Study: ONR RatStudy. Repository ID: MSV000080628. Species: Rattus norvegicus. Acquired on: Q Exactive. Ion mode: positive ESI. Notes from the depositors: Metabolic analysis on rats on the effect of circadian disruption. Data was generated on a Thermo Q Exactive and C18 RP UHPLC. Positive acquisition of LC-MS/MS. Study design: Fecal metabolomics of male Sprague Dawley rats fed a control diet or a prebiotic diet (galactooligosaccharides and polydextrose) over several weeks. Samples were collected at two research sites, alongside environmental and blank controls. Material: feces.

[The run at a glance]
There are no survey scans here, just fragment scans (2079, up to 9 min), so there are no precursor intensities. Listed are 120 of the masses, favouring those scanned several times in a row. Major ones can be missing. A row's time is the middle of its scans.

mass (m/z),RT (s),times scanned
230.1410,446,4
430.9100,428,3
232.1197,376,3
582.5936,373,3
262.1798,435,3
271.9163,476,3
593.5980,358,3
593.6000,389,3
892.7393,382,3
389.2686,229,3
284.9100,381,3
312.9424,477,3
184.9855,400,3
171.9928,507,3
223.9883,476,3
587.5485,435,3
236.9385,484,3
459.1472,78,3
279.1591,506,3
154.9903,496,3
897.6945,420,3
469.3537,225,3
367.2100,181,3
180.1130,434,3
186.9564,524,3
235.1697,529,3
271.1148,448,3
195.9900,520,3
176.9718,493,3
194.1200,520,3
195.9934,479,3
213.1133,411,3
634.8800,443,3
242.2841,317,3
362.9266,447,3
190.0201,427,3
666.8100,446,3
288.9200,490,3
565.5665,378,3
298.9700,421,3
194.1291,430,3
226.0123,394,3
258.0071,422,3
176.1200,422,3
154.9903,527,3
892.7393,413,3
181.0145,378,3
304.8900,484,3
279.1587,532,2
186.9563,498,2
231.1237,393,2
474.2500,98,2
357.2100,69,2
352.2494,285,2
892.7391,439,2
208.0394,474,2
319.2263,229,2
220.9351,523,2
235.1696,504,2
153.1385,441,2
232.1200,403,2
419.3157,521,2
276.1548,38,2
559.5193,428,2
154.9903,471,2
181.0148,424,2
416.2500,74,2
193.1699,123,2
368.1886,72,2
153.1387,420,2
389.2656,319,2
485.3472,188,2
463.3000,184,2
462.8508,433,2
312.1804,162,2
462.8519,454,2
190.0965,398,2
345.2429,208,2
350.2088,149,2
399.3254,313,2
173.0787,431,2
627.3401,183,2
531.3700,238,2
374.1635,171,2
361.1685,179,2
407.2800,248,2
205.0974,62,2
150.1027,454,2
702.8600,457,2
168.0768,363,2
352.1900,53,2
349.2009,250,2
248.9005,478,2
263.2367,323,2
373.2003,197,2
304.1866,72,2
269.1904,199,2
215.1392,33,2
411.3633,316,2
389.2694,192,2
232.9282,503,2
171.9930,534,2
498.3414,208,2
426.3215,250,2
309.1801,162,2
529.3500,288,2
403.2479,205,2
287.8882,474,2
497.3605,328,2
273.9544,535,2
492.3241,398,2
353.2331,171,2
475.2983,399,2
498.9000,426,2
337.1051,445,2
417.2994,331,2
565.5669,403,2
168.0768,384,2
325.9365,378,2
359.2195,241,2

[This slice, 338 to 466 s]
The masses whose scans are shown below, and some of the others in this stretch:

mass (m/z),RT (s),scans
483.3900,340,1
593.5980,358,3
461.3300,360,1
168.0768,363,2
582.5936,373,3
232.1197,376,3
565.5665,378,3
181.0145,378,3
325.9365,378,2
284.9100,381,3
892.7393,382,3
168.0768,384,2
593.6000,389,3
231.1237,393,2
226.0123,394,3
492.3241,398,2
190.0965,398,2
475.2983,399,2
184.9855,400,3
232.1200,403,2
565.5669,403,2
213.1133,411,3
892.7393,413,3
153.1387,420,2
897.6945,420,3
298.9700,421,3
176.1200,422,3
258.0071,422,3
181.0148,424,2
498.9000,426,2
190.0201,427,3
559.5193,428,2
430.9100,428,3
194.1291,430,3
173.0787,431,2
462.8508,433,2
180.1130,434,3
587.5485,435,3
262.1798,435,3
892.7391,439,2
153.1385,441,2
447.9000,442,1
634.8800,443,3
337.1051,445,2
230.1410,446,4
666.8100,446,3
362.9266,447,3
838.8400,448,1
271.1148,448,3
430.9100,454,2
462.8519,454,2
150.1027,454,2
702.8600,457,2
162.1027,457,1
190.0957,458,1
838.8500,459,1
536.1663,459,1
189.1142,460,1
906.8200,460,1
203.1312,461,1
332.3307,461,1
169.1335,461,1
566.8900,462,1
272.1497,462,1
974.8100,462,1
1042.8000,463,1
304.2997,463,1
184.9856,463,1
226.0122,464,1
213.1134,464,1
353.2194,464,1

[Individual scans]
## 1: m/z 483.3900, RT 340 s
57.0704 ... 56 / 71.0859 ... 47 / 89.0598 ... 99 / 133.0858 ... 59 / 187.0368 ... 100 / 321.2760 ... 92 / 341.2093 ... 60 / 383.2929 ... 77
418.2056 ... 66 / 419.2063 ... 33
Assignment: Low-mass fragments fit 89.0598 C4H9O2+, 71.0859 C5H11+, 57.0704 C4H9+.

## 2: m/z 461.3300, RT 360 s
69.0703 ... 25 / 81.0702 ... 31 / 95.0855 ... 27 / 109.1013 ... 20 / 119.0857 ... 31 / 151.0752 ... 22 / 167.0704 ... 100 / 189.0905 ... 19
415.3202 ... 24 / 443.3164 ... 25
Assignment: Low-mass fragments fit 119.0857 C9H11+, 109.1013 C8H13+, 95.0855 C7H11+, 81.0702 C6H9+, 69.0703 C5H9+.

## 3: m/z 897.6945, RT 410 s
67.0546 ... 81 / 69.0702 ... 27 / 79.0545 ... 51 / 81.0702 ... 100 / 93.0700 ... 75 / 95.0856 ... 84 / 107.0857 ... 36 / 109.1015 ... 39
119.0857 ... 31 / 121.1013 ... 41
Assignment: C57H94NaO6+; most likely C57H94O6 as [M+Na]+. No structure assigned. Class: Glycerolipids.
Annotated peaks: m/z 67.0546 C5H7+; m/z 69.0702 C5H9+; m/z 79.0545 C6H7+; m/z 81.0702 C6H9+; m/z 93.0700 C7H9+; m/z 95.0856 C7H11+; m/z 107.0857 C8H11+; m/z 109.1015 C8H13+; m/z 119.0857 C9H11+; m/z 121.1013 C9H13+

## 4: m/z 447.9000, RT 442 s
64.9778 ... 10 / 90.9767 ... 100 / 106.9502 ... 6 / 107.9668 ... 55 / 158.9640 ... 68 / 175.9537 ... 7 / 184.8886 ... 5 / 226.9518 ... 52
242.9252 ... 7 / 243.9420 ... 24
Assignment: Likely inorganic or metal-containing ion.

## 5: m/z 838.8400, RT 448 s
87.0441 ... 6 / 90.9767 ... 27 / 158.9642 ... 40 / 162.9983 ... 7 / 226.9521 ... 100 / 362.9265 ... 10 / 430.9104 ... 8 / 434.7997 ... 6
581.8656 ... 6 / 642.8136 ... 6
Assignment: Likely salt cluster ion. This scan alone may not settle the call.

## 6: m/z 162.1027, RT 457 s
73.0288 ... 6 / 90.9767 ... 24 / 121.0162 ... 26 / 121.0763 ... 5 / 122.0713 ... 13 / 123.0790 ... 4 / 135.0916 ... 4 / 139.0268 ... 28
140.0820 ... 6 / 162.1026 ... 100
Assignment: The ion is C9H12N3+. This scan alone may not settle the call.

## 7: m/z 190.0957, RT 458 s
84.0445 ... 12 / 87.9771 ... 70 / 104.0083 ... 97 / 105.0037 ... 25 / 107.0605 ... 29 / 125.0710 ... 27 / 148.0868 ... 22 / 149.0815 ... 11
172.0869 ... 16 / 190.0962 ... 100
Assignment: Low-mass fragments fit 107.0605 C6H7N2+, 84.0445 C4H6NO+.

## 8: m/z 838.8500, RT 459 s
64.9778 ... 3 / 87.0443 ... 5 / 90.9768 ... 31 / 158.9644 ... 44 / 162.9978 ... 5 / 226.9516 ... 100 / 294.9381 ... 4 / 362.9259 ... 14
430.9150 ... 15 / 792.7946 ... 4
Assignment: Probably not a sample metabolite as such: salt cluster ion, C12H8O20F6Na11+.

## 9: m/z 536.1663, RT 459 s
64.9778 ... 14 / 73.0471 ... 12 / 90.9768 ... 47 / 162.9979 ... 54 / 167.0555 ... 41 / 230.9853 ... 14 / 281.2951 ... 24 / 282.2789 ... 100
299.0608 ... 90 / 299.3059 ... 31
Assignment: Likely siloxane background ion. This scan alone may not settle the call.

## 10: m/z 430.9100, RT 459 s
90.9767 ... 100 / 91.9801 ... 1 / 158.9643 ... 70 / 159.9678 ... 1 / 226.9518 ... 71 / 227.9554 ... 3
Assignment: Likely salt cluster ion.

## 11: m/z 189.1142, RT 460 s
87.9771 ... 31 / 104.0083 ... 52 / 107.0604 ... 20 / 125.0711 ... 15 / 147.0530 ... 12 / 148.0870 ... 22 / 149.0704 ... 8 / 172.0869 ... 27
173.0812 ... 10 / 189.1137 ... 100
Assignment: Ion formula probably C10H13N4+.

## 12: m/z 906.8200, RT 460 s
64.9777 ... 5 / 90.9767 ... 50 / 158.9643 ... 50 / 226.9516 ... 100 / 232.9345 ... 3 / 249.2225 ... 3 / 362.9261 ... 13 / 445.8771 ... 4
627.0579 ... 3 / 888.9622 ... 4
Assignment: Likely salt cluster ion. This scan alone may not settle the call.

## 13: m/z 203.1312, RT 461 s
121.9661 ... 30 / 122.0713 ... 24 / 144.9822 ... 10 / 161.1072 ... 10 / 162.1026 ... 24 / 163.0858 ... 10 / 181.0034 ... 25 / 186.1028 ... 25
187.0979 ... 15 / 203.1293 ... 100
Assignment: Not annotated.

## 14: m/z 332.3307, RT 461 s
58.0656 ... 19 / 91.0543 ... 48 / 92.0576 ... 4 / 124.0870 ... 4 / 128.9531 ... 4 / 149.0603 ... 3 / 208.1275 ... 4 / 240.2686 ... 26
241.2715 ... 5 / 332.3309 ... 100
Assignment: [M]+ of C23H42N; a weak lead is Benzyl-dimethyl-tetradecylammonium, CCCCCCCCCCCCCC[N+](C)(C)Cc1ccccc1 or something close to it. Class: Benzene and substituted derivatives. This scan alone may not settle the call.
Annotated peaks: m/z 58.0656 C3H8N+; m/z 91.0543 C7H7+; m/z 240.2686 C16H34N+ loss of C7H8; m/z 332.3309 C23H42N+ precursor

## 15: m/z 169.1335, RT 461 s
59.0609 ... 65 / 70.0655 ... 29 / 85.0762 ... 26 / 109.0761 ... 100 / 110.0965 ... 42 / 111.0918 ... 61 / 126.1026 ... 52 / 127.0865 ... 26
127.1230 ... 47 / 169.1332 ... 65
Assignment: C9H17N2O+; most likely C9H16N2O as [M+H]+. No structure assigned.
Annotated peaks: m/z 59.0609 C2H7N2+; m/z 70.0655 C4H8N+ loss of C5H9NO; m/z 85.0762 C4H9N2+ loss of C5H8O; m/z 109.0761 C6H9N2+ loss of C3H8O; m/z 110.0965 C7H12N+ loss of C2H5NO; m/z 111.0918 C6H11N2+ loss of C3H6O; m/z 127.0865 C6H11N2O+ loss of C3H6; m/z 127.1230 C7H15N2+ loss of C2H2O; m/z 169.1332 C9H17N2O+ precursor

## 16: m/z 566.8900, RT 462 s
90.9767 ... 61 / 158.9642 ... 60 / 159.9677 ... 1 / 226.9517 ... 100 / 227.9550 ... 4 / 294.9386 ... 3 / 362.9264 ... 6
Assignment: Likely salt cluster ion.

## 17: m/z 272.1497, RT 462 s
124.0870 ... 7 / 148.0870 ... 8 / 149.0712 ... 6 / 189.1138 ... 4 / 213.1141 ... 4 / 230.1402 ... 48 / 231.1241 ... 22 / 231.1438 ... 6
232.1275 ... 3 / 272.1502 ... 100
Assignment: Ion formula probably C14H18N5O+. Another ion of the same compound would help confirm this.
Annotated peaks: m/z 124.0870 C6H10N3+; m/z 148.0870 C8H10N3+; m/z 149.0712 C8H9N2O+; m/z 189.1138 C10H13N4+ loss of C4H5NO; m/z 213.1141 C12H13N4+ loss of C2H5NO; m/z 230.1402 C12H16N5+ loss of C2H2O; m/z 231.1241 C12H15N4O+ loss of C2H3N; m/z 272.1502 C14H18N5O+ precursor

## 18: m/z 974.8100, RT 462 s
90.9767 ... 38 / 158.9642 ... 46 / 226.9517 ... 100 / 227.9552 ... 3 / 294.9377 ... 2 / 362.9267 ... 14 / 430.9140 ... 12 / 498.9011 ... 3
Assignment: Likely salt cluster ion.

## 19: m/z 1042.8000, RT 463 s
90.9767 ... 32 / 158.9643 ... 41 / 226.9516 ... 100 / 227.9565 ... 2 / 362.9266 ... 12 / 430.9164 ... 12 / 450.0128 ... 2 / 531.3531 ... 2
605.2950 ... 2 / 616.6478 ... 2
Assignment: Likely salt cluster ion.

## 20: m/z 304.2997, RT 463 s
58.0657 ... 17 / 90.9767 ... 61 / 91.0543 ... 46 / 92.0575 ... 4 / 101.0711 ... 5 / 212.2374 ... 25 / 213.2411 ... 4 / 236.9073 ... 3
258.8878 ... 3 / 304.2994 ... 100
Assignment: The ion is C21H38N+. Class: Benzene and substituted derivatives. This scan alone may not settle the call.
Annotated peaks: m/z 58.0657 C3H8N+; m/z 91.0543 C7H7+; m/z 212.2374 C14H30N+ loss of C7H8; m/z 304.2994 C21H38N+ precursor

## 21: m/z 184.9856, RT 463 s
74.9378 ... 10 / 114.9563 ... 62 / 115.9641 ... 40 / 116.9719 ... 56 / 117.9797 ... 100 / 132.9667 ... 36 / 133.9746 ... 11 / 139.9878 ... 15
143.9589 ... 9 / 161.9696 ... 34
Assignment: Likely inorganic or metal-containing ion.

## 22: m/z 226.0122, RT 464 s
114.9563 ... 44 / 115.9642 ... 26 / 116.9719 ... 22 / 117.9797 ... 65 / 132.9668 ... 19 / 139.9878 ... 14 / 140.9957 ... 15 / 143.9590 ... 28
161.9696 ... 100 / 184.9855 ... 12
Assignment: Likely inorganic or metal-containing ion.

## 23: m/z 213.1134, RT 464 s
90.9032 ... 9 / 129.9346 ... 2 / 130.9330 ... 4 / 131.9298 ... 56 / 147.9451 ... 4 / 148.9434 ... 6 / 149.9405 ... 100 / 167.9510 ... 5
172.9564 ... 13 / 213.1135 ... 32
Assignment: Likely inorganic or metal-containing ion.

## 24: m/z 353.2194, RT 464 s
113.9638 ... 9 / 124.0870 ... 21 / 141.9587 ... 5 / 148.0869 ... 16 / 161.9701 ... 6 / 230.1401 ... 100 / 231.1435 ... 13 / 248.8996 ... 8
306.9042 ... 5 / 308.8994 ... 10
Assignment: Probably not a sample metabolite as such: magnesium adduct ion, MgC13H35N3O4S+.

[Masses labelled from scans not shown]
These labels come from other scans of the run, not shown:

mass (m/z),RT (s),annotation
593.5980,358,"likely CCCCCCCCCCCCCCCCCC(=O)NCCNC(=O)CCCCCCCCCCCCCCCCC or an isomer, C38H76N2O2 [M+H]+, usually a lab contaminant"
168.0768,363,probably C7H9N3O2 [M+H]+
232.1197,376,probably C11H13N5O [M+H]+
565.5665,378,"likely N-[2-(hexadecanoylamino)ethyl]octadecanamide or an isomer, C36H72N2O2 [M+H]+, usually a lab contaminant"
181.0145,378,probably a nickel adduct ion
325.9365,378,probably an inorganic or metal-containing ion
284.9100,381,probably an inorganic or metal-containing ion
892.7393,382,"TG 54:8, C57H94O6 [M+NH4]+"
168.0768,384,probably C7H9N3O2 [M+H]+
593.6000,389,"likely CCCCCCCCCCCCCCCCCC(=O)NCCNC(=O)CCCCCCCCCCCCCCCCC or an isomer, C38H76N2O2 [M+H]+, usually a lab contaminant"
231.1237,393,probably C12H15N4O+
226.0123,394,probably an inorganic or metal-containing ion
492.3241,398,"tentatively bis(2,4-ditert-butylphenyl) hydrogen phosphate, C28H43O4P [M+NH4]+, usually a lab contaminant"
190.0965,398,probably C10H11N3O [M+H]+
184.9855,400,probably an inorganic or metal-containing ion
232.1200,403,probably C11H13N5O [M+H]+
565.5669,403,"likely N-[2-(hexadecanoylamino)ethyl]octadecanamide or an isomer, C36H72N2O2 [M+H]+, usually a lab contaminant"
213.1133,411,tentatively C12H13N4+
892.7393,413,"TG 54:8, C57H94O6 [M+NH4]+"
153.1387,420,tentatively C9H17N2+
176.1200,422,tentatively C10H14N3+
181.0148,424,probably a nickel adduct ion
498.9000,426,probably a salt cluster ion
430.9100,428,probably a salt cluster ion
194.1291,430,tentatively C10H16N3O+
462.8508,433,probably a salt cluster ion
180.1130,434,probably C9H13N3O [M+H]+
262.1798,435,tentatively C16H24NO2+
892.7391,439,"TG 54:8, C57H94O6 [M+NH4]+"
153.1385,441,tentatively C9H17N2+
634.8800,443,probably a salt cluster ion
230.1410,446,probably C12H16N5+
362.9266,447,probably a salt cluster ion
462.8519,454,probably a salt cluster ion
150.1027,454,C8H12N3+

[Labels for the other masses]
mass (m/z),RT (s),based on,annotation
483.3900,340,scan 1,unlabelled
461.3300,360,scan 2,unlabelled
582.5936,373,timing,"probably [M+NH4]+ of the molecule that gives 565.5665 (likely N-[2-(hexadecanoylamino)ethyl]octadecanamide or an isomer), usually a lab contaminant"
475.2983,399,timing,"probably [M+H]+ of the molecule that gives 492.3241 (C28H43O4P), usually a lab contaminant"
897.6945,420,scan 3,probably C57H94O6 [M+Na]+
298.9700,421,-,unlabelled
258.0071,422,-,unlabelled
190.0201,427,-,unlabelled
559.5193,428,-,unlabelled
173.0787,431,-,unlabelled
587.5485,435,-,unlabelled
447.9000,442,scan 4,probably an inorganic or metal-containing ion
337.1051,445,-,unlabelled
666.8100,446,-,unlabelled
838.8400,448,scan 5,probably a salt cluster ion
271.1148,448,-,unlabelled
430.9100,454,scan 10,probably a salt cluster ion
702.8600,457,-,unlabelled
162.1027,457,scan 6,probably C9H12N3+
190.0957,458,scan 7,unlabelled
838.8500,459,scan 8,probably a salt cluster ion
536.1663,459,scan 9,probably a siloxane background ion
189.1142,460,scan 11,tentatively C10H13N4+
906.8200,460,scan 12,probably a salt cluster ion
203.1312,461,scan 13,unlabelled
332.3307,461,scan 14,"tentatively Benzyl-dimethyl-tetradecylammonium or an isomer, C23H42N [M]+, usually a lab contaminant"
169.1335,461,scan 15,probably C9H16N2O [M+H]+
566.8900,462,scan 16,probably a salt cluster ion
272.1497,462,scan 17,tentatively C14H18N5O+
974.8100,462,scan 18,probably a salt cluster ion
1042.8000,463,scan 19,probably a salt cluster ion
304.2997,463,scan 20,probably C21H38N+
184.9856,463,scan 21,probably an inorganic or metal-containing ion
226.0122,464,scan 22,probably an inorganic or metal-containing ion
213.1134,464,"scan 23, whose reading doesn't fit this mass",unlabelled
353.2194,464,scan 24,probably a magnesium adduct ion

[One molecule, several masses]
- At 378 s, 2 masses probably come from one molecule, likely N-[2-(hexadecanoylamino)ethyl]octadecanamide or an isomer (C36H72N2O2), usually a lab contaminant: 565.5665 [M+H]+ and 582.5936 [M+NH4]+.
- At 398 s, 2 masses probably come from one molecule, tentatively bis(2,4-ditert-butylphenyl) hydrogen phosphate (C28H43O4P), usually a lab contaminant: 492.3241 [M+NH4]+ and 475.2983 [M+H]+.